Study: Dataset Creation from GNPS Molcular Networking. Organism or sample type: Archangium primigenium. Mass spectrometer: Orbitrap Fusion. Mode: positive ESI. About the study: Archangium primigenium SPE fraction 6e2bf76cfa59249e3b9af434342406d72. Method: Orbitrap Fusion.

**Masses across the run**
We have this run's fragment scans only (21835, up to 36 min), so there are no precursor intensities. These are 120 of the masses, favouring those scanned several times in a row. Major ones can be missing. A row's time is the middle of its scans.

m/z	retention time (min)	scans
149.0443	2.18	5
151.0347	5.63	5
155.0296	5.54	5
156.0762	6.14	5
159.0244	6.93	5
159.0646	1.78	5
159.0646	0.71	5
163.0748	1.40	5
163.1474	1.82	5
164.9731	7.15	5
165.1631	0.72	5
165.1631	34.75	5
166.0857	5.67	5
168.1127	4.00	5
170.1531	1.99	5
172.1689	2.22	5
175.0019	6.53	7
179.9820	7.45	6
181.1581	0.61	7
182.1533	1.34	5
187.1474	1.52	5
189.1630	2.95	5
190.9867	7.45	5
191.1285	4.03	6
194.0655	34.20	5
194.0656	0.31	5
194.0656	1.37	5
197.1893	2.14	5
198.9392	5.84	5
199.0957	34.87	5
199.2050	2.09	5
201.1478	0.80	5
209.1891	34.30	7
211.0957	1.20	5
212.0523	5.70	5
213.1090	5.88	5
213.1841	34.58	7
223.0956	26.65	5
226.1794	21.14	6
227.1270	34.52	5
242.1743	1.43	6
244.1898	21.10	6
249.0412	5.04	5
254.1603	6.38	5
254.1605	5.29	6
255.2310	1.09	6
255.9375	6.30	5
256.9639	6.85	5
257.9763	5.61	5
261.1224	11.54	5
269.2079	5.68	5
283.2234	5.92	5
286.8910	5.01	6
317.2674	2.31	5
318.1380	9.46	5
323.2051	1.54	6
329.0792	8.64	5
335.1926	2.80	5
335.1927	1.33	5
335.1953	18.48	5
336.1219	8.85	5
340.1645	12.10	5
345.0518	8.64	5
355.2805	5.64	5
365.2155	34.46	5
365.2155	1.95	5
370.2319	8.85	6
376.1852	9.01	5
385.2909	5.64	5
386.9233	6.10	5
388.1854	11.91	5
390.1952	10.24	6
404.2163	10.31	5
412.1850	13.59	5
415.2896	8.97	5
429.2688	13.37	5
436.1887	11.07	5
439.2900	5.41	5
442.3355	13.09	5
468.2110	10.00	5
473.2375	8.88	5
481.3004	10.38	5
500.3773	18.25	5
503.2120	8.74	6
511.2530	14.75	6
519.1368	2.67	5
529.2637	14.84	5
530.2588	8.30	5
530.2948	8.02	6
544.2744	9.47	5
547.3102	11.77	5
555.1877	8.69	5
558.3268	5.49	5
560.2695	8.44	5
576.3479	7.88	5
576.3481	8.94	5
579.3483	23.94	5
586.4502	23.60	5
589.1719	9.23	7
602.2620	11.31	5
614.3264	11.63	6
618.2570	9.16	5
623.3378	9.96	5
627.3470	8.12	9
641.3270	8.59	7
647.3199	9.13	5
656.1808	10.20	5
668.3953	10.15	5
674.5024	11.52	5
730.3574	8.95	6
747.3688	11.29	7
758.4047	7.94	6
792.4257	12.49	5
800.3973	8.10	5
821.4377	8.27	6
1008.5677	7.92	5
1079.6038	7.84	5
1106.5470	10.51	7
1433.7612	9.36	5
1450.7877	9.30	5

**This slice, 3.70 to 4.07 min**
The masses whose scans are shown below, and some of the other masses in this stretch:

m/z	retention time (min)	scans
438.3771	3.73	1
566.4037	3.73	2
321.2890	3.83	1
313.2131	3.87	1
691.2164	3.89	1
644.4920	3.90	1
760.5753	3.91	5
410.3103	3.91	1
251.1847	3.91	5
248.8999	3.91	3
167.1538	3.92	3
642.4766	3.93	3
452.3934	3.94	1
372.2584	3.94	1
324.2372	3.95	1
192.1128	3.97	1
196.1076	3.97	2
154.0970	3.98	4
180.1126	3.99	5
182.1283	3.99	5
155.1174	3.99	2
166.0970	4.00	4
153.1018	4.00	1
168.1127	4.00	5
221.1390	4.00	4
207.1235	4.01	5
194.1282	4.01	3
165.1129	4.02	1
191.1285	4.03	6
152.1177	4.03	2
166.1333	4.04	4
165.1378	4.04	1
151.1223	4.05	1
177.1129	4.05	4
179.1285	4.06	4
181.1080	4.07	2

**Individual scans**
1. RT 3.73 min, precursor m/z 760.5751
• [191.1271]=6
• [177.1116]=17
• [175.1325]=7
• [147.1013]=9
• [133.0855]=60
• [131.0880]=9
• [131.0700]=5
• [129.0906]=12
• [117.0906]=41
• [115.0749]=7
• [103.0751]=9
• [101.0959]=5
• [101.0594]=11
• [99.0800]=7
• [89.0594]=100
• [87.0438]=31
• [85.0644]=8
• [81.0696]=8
Ion C38H82NO13+, likely [M+NH4]+ of C38H78O13; structure open. (p = 0.76)

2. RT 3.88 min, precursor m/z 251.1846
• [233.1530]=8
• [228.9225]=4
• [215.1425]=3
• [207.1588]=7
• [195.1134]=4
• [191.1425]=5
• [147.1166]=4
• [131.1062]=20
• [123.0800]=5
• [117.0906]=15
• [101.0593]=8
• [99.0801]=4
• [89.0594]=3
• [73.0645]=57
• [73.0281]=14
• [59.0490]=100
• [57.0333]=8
Ion C12H27O5+, likely [M+H]+ of C12H26O5; structure open. (p = 1.00) Likely class: Organooxygen compounds.

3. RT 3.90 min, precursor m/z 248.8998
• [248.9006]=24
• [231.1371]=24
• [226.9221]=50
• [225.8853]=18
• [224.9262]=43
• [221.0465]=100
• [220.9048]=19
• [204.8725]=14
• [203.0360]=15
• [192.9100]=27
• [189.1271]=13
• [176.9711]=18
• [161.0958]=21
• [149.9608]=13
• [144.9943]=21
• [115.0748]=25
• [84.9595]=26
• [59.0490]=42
Neutral losses: CO to 220.9048.

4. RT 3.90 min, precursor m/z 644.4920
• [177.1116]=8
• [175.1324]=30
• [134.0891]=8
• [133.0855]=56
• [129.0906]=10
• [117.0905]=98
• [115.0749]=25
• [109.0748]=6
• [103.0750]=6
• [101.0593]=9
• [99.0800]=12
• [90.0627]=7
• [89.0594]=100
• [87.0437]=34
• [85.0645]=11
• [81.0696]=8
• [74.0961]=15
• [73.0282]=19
Assigned product ions: 133.0855 C6H13O3+, 117.0905 C6H13O2+, 89.0594 C4H9O2+. Ion C32H70NO11+, likely [M+NH4]+ of C32H66O11; structure open. (p = 0.91)

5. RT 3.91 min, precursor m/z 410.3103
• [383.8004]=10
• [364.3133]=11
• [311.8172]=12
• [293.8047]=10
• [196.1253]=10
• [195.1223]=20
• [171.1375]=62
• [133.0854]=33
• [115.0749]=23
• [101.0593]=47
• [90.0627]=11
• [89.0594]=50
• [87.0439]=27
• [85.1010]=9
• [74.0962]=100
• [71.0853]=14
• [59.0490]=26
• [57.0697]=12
Tentative composition C20H44NO7+. (p = 0.88)

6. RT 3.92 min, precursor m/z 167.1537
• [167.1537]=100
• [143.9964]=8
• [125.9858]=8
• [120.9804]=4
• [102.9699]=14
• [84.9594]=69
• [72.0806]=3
The ion is C10H19N2+. A better scan would help confirm this.

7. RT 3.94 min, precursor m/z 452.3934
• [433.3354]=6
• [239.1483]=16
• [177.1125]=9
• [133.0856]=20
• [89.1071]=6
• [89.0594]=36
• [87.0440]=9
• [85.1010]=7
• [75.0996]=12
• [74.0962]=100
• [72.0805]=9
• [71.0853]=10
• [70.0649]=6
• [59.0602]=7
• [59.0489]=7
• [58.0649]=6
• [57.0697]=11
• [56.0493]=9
Tentative composition C24H54NO6+. This spectrum alone may not be enough to confirm it. (p = 0.51)

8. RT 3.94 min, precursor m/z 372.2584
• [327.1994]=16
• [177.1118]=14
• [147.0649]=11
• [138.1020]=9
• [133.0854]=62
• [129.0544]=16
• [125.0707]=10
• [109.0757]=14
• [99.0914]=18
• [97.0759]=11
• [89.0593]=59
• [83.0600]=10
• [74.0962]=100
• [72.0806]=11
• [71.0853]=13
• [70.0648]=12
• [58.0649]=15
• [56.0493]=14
Tentative composition C16H38NO8+. Another ion of the same compound would help confirm this. (p = 0.56)

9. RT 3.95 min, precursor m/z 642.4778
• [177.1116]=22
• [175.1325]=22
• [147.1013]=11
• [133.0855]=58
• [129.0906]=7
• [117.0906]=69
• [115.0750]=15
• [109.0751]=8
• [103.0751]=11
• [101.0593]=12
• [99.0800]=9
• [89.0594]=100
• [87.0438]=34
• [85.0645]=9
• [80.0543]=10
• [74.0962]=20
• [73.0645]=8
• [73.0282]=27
Peaks explained: 133.0855 C6H13O3+, 117.0906 C6H13O2+, 89.0594 C4H9O2+. The ion is C32H68NO11+. (p = 0.91)

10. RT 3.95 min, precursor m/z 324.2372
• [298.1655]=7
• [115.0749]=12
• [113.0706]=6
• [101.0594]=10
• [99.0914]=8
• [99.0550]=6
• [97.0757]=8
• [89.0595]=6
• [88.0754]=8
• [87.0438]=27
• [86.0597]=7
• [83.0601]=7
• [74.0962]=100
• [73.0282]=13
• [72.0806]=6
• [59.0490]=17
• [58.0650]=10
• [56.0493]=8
The ion is C15H34NO6+. A better scan would help confirm this. (p = 0.93)

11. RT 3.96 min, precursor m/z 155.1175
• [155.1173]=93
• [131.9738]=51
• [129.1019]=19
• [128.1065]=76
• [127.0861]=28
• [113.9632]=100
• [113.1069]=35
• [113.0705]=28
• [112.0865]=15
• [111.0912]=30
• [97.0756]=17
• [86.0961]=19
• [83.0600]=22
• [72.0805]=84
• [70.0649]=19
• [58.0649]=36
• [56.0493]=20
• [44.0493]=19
Neutral losses: HCN to 128.1065, C2H4 to 127.0861, C2H2O to 113.1069, C3H6 to 113.0705. The ion is C8H15N2O+. (p = 0.98)

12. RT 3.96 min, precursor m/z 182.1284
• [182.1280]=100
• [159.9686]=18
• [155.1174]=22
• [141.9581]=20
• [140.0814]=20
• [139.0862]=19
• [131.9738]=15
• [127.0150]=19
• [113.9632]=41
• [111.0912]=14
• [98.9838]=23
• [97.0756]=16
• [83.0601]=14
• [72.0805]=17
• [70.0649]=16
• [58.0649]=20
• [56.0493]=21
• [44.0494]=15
Neutral losses: HCN to 155.1174, C3H6 to 140.0814. Assigned ions: 155.1174 C8H15N2O+, 58.0649 C3H8N+, 56.0493 C3H6N+. The ion is C9H16N3O+. (p = 0.97)

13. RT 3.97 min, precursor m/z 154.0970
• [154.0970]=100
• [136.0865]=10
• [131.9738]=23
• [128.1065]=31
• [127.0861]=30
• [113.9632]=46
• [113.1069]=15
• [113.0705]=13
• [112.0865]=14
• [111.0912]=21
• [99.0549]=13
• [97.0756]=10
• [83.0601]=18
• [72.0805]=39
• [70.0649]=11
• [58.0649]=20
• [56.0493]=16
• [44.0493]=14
Neutral losses: H2O to 136.0865, HCN to 127.0861, C2H2O to 112.0865, HNCO to 111.0912. Fragments: 127.0861 C6H11N2O+, 111.0912 C6H11N2+, 72.0805 C4H10N+, 58.0649 C3H8N+. Ion C7H12N3O+, likely [M+H]+ of C7H11N3O; structure open. (p = 0.78)

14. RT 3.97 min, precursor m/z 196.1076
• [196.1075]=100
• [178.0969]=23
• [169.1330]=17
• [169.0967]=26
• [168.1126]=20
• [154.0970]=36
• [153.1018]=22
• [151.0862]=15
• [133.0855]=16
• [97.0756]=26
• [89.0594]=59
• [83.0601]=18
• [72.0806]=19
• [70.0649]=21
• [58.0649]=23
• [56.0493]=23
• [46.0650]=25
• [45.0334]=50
Neutral losses: H2O to 178.0969, HCN to 169.0967, C2H2O to 154.0970, HNCO to 153.1018. Assigned ions: 178.0969 C9H12N3O+, 169.0967 C8H13N2O2+, 154.0970 C7H12N3O+, 97.0756 C5H9N2+, 46.0650 C2H8N+, 45.0334 C2H5O+. Tentative composition C9H14N3O2+. (p = 0.52)

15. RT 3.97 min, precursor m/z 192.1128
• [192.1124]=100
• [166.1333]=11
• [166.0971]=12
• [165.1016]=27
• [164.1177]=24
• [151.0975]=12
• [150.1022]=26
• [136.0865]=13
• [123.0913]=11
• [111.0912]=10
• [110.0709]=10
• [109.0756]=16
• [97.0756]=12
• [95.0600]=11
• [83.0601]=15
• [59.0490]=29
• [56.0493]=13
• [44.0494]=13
Neutral losses: HCN to 165.1016, CO to 164.1177, C2H2O to 150.1022. Tentative composition C10H14N3O+. This spectrum alone may not be enough to confirm it. (p = 0.78)

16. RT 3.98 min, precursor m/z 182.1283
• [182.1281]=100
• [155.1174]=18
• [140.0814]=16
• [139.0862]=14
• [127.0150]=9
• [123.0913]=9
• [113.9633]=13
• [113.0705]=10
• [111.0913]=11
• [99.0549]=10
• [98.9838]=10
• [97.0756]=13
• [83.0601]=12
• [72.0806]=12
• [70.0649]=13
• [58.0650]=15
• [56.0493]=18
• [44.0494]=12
Assigned product ions: 155.1174 C8H15N2O+, 140.0814 C6H10N3O+, 56.0493 C3H6N+. The ion is C9H16N3O+. (p = 0.97)

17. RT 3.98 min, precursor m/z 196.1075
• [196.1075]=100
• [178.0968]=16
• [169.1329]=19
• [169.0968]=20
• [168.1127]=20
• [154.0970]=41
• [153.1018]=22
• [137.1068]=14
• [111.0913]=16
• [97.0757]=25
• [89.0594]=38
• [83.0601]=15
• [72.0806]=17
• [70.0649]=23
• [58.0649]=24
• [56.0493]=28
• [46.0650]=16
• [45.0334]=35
Neutral losses: HCN to 169.0968, CO to 168.1127, C2H2O to 154.0970, HNCO to 153.1018. Assigned product ions: 154.0970 C7H12N3O+, 97.0757 C5H9N2+, 56.0493 C3H6N+, 45.0334 C2H5O+. Tentative composition C9H14N3O2+. (p = 0.52)

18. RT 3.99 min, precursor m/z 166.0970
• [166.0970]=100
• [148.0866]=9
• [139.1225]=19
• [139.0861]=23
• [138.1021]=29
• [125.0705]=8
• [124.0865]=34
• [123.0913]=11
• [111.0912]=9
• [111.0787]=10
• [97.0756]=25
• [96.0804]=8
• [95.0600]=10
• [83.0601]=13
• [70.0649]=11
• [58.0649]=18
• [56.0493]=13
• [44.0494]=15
Assigned product ions: 138.1021 C7H12N3+, 124.0865 C6H10N3+. The ion is C8H12N3O+. (p = 0.96)

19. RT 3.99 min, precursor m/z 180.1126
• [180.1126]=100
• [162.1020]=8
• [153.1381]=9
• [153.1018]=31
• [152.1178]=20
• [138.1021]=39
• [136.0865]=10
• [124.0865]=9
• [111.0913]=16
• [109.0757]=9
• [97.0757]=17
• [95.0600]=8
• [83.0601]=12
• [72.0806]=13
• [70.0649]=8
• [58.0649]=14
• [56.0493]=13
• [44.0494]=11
Tentative composition C9H14N3O+. Possibly formed in the source. (p = 0.84)

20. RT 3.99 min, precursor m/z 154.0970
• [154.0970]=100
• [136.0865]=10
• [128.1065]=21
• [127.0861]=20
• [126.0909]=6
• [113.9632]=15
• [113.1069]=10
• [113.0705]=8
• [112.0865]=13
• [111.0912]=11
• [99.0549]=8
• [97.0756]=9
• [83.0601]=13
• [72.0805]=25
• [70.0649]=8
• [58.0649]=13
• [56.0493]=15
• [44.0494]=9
Peaks explained: 127.0861 C6H11N2O+, 112.0865 C5H10N3+, 72.0805 C4H10N+, 56.0493 C3H6N+. The ion is C7H12N3O+. (p = 0.99)

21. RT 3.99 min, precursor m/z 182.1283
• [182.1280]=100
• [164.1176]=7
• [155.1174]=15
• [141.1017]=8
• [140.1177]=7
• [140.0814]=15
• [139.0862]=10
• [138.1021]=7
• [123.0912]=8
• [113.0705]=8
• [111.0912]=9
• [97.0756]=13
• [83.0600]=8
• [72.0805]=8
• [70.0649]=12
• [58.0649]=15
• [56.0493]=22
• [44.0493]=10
The ion is C9H16N3O+. (p = 0.97)

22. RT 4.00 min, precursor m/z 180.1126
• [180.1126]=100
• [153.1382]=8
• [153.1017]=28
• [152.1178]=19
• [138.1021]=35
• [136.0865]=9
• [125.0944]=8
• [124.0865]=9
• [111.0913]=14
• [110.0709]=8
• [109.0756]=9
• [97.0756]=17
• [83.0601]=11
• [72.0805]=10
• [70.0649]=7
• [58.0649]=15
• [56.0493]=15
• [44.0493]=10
Tentative composition C9H14N3O+. Possibly formed in the source. (p = 0.83)

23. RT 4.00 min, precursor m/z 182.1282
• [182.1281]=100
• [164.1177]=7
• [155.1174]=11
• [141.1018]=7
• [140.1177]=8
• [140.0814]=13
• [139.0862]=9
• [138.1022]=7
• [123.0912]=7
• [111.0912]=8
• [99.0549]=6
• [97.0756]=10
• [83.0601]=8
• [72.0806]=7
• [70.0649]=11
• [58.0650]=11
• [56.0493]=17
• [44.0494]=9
Peaks explained: 140.0814 C6H10N3O+, 56.0493 C3H6N+. The ion is C9H16N3O+. (p = 0.97)

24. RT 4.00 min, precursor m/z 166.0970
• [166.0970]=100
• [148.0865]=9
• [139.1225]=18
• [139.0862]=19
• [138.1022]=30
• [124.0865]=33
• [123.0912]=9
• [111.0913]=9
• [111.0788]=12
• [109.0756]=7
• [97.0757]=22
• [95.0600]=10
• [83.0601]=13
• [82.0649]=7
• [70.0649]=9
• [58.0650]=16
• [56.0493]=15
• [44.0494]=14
The ion is C8H12N3O+. (p = 0.96)

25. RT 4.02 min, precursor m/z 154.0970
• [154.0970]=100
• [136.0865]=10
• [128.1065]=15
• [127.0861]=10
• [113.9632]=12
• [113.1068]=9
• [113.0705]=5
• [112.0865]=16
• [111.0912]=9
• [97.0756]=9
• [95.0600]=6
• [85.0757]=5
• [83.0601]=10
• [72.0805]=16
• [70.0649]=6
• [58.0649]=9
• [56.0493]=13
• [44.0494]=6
The ion is C7H12N3O+. (p = 0.99)

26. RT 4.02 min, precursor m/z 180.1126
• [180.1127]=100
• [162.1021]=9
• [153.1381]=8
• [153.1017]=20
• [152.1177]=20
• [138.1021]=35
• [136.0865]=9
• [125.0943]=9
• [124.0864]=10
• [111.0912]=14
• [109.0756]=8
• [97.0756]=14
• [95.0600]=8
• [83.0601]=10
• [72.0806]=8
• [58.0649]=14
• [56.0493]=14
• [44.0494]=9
Tentative composition C9H14N3O+. Possibly formed in the source. (p = 0.81)

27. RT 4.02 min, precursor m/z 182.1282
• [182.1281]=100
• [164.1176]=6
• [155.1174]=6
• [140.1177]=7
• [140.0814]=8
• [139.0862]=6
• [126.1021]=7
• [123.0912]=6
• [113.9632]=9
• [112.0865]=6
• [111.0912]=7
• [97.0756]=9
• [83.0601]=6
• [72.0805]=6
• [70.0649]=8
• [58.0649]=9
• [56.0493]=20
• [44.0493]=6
Fragment formulas: 140.0814 C6H10N3O+, 111.0912 C6H11N2+, 97.0756 C5H9N2+, 70.0649 C4H8N+, 58.0649 C3H8N+, 56.0493 C3H6N+. The ion is C9H16N3O+. (p = 0.97)

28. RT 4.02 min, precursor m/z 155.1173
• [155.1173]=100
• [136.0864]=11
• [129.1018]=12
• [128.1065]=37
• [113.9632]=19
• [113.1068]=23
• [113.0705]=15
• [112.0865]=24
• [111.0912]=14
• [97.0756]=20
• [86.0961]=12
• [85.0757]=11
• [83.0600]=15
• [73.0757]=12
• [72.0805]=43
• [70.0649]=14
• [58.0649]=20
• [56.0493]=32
The ion is C8H15N2O+. (p = 0.98)

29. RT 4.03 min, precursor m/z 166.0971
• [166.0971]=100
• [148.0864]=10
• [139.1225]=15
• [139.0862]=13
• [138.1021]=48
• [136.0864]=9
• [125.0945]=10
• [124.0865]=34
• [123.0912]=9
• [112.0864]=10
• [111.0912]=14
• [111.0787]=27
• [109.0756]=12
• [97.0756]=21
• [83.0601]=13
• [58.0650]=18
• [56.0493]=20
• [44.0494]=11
Assigned ions: 138.1021 C7H12N3+, 124.0865 C6H10N3+, 97.0756 C5H9N2+. The ion is C8H12N3O+. (p = 0.96)

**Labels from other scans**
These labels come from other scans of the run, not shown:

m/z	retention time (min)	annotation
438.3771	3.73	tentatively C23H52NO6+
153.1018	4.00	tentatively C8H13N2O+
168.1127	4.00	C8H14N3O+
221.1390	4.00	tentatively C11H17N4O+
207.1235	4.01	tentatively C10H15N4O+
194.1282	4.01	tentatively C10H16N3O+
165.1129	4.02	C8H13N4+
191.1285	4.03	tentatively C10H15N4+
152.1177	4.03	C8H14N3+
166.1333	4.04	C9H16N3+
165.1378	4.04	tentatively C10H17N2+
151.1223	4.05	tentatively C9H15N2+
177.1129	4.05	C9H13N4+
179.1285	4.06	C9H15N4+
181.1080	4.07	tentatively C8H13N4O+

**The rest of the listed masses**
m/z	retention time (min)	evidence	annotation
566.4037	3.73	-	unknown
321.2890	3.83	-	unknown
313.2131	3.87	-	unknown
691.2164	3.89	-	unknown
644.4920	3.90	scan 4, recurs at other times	probably C32H66O11 [M+NH4]+ (perhaps background, or a peak's tail)
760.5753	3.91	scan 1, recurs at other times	probably C38H78O13 [M+NH4]+ (perhaps background, or a peak's tail)
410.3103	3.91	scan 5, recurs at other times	tentatively C20H44NO7+ (perhaps background, or a peak's tail)
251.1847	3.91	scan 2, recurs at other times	probably C12H26O5 [M+H]+ (perhaps background, or a peak's tail)
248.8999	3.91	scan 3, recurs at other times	unknown (perhaps background, or a peak's tail)
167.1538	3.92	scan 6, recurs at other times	probably C10H19N2+ (perhaps background, or a peak's tail)
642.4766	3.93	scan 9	C32H68NO11+
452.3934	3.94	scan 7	tentatively C24H54NO6+
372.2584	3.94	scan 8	tentatively C16H38NO8+
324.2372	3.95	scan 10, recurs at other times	probably C15H34NO6+ (perhaps background, or a peak's tail)
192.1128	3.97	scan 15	tentatively C10H14N3O+
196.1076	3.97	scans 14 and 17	tentatively C9H14N3O2+
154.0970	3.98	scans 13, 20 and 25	probably C7H11N3O [M+H]+
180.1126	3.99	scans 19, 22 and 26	tentatively C9H14N3O+
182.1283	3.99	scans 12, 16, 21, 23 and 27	C9H16N3O+
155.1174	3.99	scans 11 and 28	C8H15N2O+
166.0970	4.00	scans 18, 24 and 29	C8H12N3O+